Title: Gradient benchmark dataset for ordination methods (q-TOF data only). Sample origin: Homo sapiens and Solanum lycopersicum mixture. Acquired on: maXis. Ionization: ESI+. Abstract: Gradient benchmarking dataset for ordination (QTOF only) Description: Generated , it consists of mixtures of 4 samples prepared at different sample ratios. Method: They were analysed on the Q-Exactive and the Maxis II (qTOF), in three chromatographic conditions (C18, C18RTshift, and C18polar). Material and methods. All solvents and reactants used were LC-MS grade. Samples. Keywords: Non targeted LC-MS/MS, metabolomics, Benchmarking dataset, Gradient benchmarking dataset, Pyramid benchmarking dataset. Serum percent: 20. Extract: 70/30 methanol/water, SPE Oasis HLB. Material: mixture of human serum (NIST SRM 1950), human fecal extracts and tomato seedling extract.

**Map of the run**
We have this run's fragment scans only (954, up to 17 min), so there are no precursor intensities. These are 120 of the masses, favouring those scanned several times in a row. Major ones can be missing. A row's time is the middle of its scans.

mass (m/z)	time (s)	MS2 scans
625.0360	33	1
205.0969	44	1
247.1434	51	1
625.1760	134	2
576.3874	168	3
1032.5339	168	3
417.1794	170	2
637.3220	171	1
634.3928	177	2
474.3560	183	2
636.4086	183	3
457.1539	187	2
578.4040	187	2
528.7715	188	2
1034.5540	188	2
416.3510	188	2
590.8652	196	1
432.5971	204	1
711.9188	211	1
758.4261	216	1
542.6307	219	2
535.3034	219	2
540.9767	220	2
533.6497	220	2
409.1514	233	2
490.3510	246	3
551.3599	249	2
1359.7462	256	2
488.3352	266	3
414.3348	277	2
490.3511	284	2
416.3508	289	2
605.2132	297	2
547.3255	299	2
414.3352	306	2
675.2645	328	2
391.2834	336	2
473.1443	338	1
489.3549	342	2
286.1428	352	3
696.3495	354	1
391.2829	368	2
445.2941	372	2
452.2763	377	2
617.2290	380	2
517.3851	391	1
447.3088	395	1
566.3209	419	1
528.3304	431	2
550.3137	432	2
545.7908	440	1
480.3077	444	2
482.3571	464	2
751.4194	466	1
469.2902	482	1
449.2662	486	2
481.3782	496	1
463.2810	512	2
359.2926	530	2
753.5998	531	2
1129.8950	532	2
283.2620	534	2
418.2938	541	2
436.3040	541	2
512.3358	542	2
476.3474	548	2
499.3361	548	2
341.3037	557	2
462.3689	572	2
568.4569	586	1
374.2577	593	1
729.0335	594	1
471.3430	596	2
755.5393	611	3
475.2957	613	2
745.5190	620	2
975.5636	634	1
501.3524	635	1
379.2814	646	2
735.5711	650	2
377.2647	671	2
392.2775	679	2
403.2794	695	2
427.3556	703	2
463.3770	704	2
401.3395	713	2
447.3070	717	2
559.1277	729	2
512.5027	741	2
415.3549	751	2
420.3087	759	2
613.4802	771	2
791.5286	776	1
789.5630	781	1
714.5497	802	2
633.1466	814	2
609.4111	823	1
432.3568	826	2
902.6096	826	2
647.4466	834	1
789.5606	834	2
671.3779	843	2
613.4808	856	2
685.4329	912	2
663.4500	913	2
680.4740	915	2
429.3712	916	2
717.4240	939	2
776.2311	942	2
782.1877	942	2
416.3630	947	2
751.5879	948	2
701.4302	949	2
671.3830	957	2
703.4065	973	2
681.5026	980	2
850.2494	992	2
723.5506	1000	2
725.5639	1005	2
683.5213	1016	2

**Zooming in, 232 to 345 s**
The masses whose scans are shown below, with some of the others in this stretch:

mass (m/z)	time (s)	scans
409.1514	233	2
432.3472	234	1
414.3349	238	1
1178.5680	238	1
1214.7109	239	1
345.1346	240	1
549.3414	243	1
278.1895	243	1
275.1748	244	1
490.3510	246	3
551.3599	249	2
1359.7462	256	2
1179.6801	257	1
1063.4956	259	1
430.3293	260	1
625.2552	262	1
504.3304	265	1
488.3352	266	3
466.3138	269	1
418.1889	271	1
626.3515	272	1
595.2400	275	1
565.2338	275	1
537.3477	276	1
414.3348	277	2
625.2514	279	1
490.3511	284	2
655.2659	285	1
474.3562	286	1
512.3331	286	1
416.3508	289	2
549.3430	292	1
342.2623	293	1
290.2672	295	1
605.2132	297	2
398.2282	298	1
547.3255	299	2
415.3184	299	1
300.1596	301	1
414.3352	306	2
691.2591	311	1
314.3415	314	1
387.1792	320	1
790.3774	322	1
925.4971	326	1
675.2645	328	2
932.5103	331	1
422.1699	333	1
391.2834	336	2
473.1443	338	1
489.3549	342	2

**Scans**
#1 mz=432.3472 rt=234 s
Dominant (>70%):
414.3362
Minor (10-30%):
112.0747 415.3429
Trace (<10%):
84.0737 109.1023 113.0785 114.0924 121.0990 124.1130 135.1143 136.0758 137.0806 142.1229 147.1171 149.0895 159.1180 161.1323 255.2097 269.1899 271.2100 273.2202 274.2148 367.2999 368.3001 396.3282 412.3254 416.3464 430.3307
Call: [M+H]+ of C27H45NO3; a weak lead is CC1CNC2C(C)C3C(CC4C5CCC6CC(O)CCC6(C)C5CCC43C)OC2(O)C1 or something close to it. (p = 0.51).
Peak assignments: 415.3429 C27H45NO2+•; 414.3362 C27H44NO2+; 273.2202 C19H29O+; 255.2097 C19H27+; 161.1323 C12H17+; 112.0747 C6H10NO+
Chance of each structure for C27H45NO3 [M+H]+: CC1CNC2C(C)C3C(CC4C5CCC6CC(O)CCC6(C)C5CCC43C)OC2(O)C1: 0.24; CC1CNC2(CC1O)OC1CC3C4CCC5CC(O)CCC5(C)C4CCC3(C)C1C2C: 0.06; Peimine, CC1CCC2N(C1)CC1C3CC4C(CC(O)C5CC(O)CCC54C)C3CCC1C2(C)O: 0.03; other: 0.67

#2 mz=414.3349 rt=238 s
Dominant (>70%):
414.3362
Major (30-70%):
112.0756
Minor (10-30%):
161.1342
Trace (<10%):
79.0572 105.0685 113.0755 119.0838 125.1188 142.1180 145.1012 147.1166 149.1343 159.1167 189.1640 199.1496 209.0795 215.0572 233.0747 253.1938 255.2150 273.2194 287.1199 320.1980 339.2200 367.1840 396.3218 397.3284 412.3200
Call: Comes out with scan 1, and the two masses fit one molecule, C27H45NO3, as [M+H]+ there and [M+H-H2O]+ here. The ion is then C27H44NO2+.
Peak assignments: 414.3362 C27H44NO2+ (precursor); 273.2194 C19H29O+; 253.1938 C19H25+; 189.1640 C14H21+; 159.1167 C12H15+; 147.1166 C11H15+; 145.1012 C11H13+; 112.0756 C6H10NO+
Chance of each structure for C27H43NO2 [M+H]+: Rubijervine, CC1CCC2C(C)C3C(CC4C5CC=C6CC(O)CCC6(C)C5CC(O)C43C)N2C1: 0.27; CC(CC1CCN(C)C1=O)C1CCC2C3CC=C4CC(O)CCC4(C)C3CCC12C: 0.11; CC(CN1CCCC(=O)C1)C1CCC2C3CC=C4CC(O)CCC4(C)C3CCC12C: 0.09; CC(C1=NCC(C)(O)CC1)C1CCC2C3CC=C4CC(O)CCC4(C)C3CCC12C: 0.08; CC(CN1CCC(=O)CC1)C1CCC2C3CC=C4CC(O)CCC4(C)C3CCC12C: 0.07; other: 0.38

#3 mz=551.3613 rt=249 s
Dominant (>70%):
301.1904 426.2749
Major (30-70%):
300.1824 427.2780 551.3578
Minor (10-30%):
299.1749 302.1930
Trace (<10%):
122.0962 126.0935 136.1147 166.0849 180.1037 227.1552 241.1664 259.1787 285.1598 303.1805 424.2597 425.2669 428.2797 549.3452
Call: Best ion formula, uncertain: C32H47N4O4+. (p = 0.50).
Peak assignments: 551.3578 C32H47N4O4+ (precursor); 426.2749 C25H36N3O3+; 425.2669 C27H37O4+; 424.2597 C25H34N3O3+; 301.1904 C18H25N2O2+; 300.1824 C18H24N2O2+•; 299.1749 C18H23N2O2+

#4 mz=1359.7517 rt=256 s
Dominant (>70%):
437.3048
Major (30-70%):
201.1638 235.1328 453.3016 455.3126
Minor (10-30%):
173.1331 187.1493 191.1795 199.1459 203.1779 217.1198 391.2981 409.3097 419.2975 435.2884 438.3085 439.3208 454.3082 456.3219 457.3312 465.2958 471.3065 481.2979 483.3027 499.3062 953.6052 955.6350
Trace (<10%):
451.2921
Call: Low-mass fragments fit 173.1331 C13H17+. Formula: undetermined. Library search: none.

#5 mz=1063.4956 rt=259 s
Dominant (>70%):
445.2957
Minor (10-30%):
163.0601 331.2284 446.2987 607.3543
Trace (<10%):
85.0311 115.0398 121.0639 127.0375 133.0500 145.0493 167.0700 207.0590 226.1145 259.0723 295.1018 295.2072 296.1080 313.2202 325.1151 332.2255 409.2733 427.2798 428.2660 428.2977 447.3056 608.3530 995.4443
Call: Likely formula C50H78O24 ([M+H]+, ion C50H79O24+). (p = 0.95).
Peak assignments: 607.3543 C26H55O15+; 447.3056 C34H39+; 445.2957 C27H41O5+; 409.2733 C27H37O3+; 331.2284 C21H31O3+; 295.1018 C11H19O9+; 163.0601 C6H11O5+; 145.0493 C6H9O4+

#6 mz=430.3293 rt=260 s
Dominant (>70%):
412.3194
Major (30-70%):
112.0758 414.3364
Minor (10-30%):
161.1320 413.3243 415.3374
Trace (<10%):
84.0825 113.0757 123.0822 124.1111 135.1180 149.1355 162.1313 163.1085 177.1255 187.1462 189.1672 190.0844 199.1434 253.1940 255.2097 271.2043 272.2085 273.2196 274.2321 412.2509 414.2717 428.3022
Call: Ion formula C27H44NO3+; adduct and structure open. (p = 1.00).
Peak assignments: 412.3194 C27H42NO2+; 273.2196 C19H29O+; 271.2043 C19H27O+; 255.2097 C19H27+; 161.1320 C12H17+; 112.0758 C6H10NO+

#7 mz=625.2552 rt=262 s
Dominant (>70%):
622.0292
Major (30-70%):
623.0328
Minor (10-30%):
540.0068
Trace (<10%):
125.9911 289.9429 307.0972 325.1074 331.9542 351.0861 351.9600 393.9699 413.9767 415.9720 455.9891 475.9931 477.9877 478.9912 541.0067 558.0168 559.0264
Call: Best ion formula, uncertain: C36H37N2O8+. Much of the strong signal is not assigned to this ion.

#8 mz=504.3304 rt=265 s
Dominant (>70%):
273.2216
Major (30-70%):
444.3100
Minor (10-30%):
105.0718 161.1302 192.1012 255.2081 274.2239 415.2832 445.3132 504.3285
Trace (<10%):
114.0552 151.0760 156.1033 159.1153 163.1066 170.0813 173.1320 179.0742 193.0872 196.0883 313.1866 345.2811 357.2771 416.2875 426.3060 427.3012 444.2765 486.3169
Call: Likely formula C29H45NO6 ([M+H]+, ion C29H46NO6+). (p = 0.92).
Peak assignments: 504.3285 C29H46NO6+ (precursor); 444.3100 C27H42NO4+; 444.2765 C26H38NO5+; 415.2832 C26H39O4+; 357.2771 C24H37O2+; 273.2216 C19H29O+; 192.1012 C11H14NO2+; 173.1320 C13H17+; 170.0813 C8H12NO3+; 151.0760 C9H11O2+; 114.0552 C5H8NO2+
Chance of each structure for C29H45NO6 [M+H]+: CC(=O)OC1CC(C(=O)O)CNC12OC1CC3C4CCC5CC(O)CCC5(C)C4CCC3(C)C1C2C (in silico): 0.11; other: 0.89

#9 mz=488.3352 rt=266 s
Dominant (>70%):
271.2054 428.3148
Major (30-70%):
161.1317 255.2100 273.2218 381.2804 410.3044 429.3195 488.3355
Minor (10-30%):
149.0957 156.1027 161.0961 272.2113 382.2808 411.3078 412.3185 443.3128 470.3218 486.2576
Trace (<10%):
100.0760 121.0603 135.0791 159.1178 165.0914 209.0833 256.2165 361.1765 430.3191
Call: [M+H]+ of C29H45NO5; a weak lead is CC(=O)OC1CCC2(C)C(CCC3C2CCC2(C)C3CC3OC4(OCC(C)CC4=NO)C(C)C32)C1 or something close to it. (p = 0.51).
Peak assignments: 488.3355 C29H46NO5+ (precursor); 443.3128 C28H43O4+; 428.3148 C27H42NO3+; 412.3185 C27H42NO2+; 410.3044 C27H40NO2+; 381.2804 C26H37O2+; 273.2218 C19H29O+; 271.2054 C19H27O+; 255.2100 C19H27+; 165.0914 C10H13O2+; 161.1317 C12H17+; 161.0961 C11H13O+; 156.1027 C8H14NO2+; 149.0957 C10H13O+; 100.0760 C5H10NO+
Chance of each structure for C29H45NO5 [M+H]+: CC(=O)OC1CCC2(C)C(CCC3C2CCC2(C)C3CC3OC4(OCC(C)CC4=NO)C(C)C32)C1: 0.17; CC(=O)OC1CCC2(C)C(CCC3C2CCC2(C)C3CC3OC4(CC(C)CO4)C(=NO)C(C)C32)C1: 0.04; other: 0.79

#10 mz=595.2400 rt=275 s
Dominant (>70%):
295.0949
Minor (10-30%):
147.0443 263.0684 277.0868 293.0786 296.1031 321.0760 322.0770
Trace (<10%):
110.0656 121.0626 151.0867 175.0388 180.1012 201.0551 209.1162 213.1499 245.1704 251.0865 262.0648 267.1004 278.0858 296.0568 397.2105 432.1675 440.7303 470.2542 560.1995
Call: Best ion formula, uncertain: C35H35N2O7+. (p = 0.56).
Peak assignments: 397.2105 C23H29N2O4+; 321.0760 C19H13O5+; 296.1031 C18H16O4+•; 295.0949 C18H15O4+; 277.0868 C18H13O3+; 267.1004 C17H15O3+; 263.0684 C17H11O3+; 209.1162 C12H17O3+; 201.0551 C12H9O3+; 180.1012 C10H14NO2+; 175.0388 C10H7O3+; 151.0867 C8H11N2O+; 147.0443 C9H7O2+

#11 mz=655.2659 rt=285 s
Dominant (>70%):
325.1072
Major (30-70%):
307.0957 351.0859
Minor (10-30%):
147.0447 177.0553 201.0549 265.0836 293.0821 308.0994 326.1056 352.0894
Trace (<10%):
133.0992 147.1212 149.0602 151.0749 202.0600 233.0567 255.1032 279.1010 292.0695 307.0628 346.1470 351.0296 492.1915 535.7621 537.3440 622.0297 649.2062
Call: Likely formula C37H38N2O9 ([M+H]+, ion C37H39N2O9+). (p = 0.94).
Peak assignments: 351.0859 C20H15O6+; 326.1056 C21H14N2O2+•; 325.1072 C19H17O5+; 307.0957 C19H15O4+; 293.0821 C18H13O4+; 279.1010 C18H15O3+; 233.0567 C11H9N2O4+; 201.0549 C12H9O3+; 177.0553 C10H9O3+; 151.0749 C9H11O2+; 149.0602 C9H9O2+; 147.0447 C9H7O2+
Chance of each structure for C37H38N2O9 [M+H]+: COc1cc(CCNC(=O)C=Cc2cc(OC)c3c(c2)C(C(=O)NCCc2ccc(O)cc2)C(c2ccc(O)c(OC)c2)O3)ccc1O (in silico): 0.16; COc1cc(C2Oc3c(OC)cc(C=CC(=O)NCCCc4ccc(O)cc4)cc3C2C(=O)NCC(O)c2ccc(O)cc2)ccc1O (in silico): 0.03; other: 0.81

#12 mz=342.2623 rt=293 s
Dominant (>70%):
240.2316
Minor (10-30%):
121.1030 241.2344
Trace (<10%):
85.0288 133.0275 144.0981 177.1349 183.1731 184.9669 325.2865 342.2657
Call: Ion formula C19H36NO4+; adduct and structure open. (p = 1.00).
Peak assignments: 342.2657 C19H36NO4+ (precursor); 240.2316 C15H30NO+; 183.1731 C12H23O+; 133.0275 C8H5O2+; 85.0288 C4H5O2+

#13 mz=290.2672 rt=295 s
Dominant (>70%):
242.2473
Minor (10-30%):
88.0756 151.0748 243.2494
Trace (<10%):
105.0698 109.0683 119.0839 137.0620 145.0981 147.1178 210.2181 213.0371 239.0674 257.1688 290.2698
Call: Ion formula C16H36NO3+; adduct and structure open. This scan alone may not settle the call. (p = 0.91).
Peak assignments: 290.2698 C16H36NO3+ (precursor); 242.2473 C15H32NO+; 105.0698 C8H9+; 88.0756 C4H10NO+

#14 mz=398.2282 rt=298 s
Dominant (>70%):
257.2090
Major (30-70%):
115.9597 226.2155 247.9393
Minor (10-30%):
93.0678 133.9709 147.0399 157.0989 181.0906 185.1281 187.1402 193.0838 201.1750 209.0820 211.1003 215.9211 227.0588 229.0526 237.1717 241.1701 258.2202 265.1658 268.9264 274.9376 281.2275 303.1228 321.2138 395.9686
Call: LPE 12:0, C17H36NO7P, [M+H]+; lysophosphatidylethanolamine by its class-specific fragments.
Peak assignments: 237.1717 C14H23NO2+•; 226.2155 C14H28NO+

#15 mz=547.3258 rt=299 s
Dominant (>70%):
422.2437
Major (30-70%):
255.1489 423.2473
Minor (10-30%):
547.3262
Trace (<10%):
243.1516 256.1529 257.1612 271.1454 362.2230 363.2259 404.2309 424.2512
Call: Likely formula C32H42N4O4 ([M+H]+, ion C32H43N4O4+). (p = 0.80).
Peak assignments: 547.3262 C32H43N4O4+ (precursor); 422.2437 C25H32N3O3+; 255.1489 C16H19N2O+

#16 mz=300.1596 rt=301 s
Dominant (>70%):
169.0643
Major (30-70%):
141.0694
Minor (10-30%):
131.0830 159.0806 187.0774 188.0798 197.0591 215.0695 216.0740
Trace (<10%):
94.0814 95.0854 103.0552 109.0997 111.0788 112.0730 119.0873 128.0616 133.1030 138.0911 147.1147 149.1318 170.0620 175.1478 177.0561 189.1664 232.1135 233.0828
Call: Best ion formula, uncertain: C18H22NO3+. This scan alone may not settle the call. (p = 0.83).
Peak assignments: 215.0695 C13H11O3+; 197.0591 C13H9O2+; 175.1478 C13H19+; 169.0643 C12H9O+; 159.0806 C11H11O+; 149.1318 C11H17+; 141.0694 C11H9+; 138.0911 C8H12NO+; 95.0854 C7H11+

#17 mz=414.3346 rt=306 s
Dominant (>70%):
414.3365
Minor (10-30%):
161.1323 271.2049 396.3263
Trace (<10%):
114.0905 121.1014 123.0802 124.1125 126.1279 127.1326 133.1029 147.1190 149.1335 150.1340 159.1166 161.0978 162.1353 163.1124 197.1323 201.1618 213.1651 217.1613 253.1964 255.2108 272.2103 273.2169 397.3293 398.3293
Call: Ion formula C27H44NO2+; adduct and structure open. May be an in-source fragment. (p = 1.00).
Peak assignments: 414.3365 C27H44NO2+ (precursor); 396.3263 C27H42NO+; 271.2049 C19H27O+; 161.1323 C12H17+; 159.1166 C12H15+; 126.1279 C8H16N+; 124.1125 C8H14N+

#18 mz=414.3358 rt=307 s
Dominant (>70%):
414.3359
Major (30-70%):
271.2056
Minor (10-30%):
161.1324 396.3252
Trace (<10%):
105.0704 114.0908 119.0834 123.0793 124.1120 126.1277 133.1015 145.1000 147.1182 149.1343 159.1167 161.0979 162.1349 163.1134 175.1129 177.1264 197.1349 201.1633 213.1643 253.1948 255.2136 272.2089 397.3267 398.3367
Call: Tentative: Solasodine (C27H43NO2, [M+H]+), CC1CCC2(NC1)OC1CC3C4CC=C5CC(O)CCC5(C)C4CCC3(C)C1C2C, or a close isomer.
Peak assignments: 414.3359 C27H44NO2+ (precursor); 396.3252 C27H42NO+; 271.2056 C19H27O+; 253.1948 C19H25+; 159.1167 C12H15+; 126.1277 C8H16N+

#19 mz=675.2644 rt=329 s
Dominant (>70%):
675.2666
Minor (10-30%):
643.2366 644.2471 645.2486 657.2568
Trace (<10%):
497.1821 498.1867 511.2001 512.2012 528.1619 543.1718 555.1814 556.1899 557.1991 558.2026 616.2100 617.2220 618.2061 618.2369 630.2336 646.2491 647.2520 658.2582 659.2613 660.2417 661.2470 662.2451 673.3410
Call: Ion C32H40FN4O11+; neutral C32H39FN4O11, RDBE 15; structure open.
Peak assignments: 675.2666 C32H40FN4O11+ (precursor); 657.2568 C32H38FN4O10+; 644.2471 C31H37FN4O10+•; 643.2366 C31H36FN4O10+; 617.2220 C29H34FN4O10+

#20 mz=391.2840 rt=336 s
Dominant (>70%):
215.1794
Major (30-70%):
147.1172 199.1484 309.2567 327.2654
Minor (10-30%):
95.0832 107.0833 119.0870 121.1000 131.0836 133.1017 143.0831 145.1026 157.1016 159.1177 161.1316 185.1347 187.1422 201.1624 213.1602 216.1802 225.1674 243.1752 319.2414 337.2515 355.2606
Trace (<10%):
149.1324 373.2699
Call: Likely formula C24H38O4 ([M+H]+, ion C24H39O4+). (p = 0.82).
Peak assignments: 355.2606 C24H35O2+; 337.2515 C24H33O+; 319.2414 C24H31+; 309.2567 C23H33+; 243.1752 C17H23O+; 215.1794 C16H23+; 201.1624 C15H21+; 199.1484 C15H19+; 161.1316 C12H17+; 157.1016 C12H13+; 149.1324 C11H17+; 147.1172 C11H15+; 133.1017 C10H13+

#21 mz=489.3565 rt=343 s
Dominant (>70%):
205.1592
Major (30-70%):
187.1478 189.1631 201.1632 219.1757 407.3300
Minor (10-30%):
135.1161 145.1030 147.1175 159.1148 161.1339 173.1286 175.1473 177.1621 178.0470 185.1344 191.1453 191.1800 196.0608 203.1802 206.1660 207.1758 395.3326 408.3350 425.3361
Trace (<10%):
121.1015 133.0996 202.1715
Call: Level 3: C30H48O5 | [M+H]+ | euscaphic acid or isomer | CC1CCC2(C(=O)O)CCC3(C)C(=CCC4C5(C)CC(O)C(O)C(C)(C)C5CCC43C)C2C1(C)O.
Peak assignments: 407.3300 C29H43O+; 206.1660 C14H22O+•; 205.1592 C14H21O+; 201.1632 C15H21+; 191.1800 C14H23+; 189.1631 C14H21+; 187.1478 C14H19+; 175.1473 C13H19+; 147.1175 C11H15+; 135.1161 C10H15+; 121.1015 C9H13+

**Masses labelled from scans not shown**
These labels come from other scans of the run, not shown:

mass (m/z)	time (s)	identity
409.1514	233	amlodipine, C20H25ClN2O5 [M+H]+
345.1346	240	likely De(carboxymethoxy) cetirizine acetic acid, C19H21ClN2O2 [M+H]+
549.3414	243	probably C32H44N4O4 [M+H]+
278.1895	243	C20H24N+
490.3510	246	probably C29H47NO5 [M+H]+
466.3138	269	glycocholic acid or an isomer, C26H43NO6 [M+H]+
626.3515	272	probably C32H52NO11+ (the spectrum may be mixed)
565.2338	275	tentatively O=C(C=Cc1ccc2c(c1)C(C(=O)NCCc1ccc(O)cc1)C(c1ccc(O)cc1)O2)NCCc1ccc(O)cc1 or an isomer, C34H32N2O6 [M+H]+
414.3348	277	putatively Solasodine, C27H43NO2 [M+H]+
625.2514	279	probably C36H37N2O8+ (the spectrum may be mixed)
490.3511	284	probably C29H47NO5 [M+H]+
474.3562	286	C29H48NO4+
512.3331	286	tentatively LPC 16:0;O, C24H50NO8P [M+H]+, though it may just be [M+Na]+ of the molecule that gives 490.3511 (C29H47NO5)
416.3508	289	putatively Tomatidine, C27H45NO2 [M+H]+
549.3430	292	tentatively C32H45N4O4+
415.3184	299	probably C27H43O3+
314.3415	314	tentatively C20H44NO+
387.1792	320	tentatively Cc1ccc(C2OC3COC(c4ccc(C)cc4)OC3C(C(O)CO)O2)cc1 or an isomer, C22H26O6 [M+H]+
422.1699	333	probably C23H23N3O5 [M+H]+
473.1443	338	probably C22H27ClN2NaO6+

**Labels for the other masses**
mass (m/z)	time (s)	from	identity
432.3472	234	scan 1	tentatively CC1CNC2C(C)C3C(CC4C5CCC6CC(O)CCC6(C)C5CCC43C)OC2(O)C1 or an isomer, C27H45NO3 [M+H]+
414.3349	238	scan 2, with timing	probably [M+H-H2O]+ of the molecule that gives 432.3472 (C27H45NO3)
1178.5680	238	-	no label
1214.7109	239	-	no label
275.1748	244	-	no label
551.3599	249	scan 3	tentatively C32H47N4O4+
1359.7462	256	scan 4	no label
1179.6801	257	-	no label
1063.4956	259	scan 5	probably C50H78O24 [M+H]+
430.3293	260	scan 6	C27H44NO3+
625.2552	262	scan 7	tentatively C36H37N2O8+ (the spectrum may be mixed)
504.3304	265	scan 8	probably C29H45NO6 [M+H]+
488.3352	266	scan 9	tentatively CC(=O)OC1CCC2(C)C(CCC3C2CCC2(C)C3CC3OC4(OCC(C)CC4=NO)C(C)C32)C1 or an isomer, C29H45NO5 [M+H]+
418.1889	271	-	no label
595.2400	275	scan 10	tentatively C35H35N2O7+
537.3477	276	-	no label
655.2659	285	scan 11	probably C37H38N2O9 [M+H]+
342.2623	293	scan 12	C19H36NO4+
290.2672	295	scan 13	probably C16H36NO3+
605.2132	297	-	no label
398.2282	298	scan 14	LPE 12:0, C17H36NO7P [M+H]+
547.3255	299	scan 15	probably C32H42N4O4 [M+H]+
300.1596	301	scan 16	tentatively C18H22NO3+
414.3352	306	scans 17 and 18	tentatively Solasodine or an isomer, C27H43NO2 [M+H]+
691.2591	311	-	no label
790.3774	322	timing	probably [2M+NH4]+ of the molecule that gives 387.1792 (C22H26O6)
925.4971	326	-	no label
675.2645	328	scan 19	C32H40FN4O11+
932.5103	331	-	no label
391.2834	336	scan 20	probably C24H38O4 [M+H]+
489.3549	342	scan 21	tentatively euscaphic acid or an isomer, C30H48O5 [M+H]+

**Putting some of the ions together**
- At 234 s, 2 masses probably come from one molecule, tentatively CC1CNC2C(C)C3C(CC4C5CCC6CC(O)CCC6(C)C5CCC43C)OC2(O)C1 or an isomer (C27H45NO3): 432.3472 [M+H]+ and 414.3349 [M+H-H2O]+.
- At 320 s, 2 masses probably come from one molecule, tentatively Cc1ccc(C2OC3COC(c4ccc(C)cc4)OC3C(C(O)CO)O2)cc1 or an isomer (C22H26O6): 387.1792 [M+H]+ and 790.3774 [2M+NH4]+.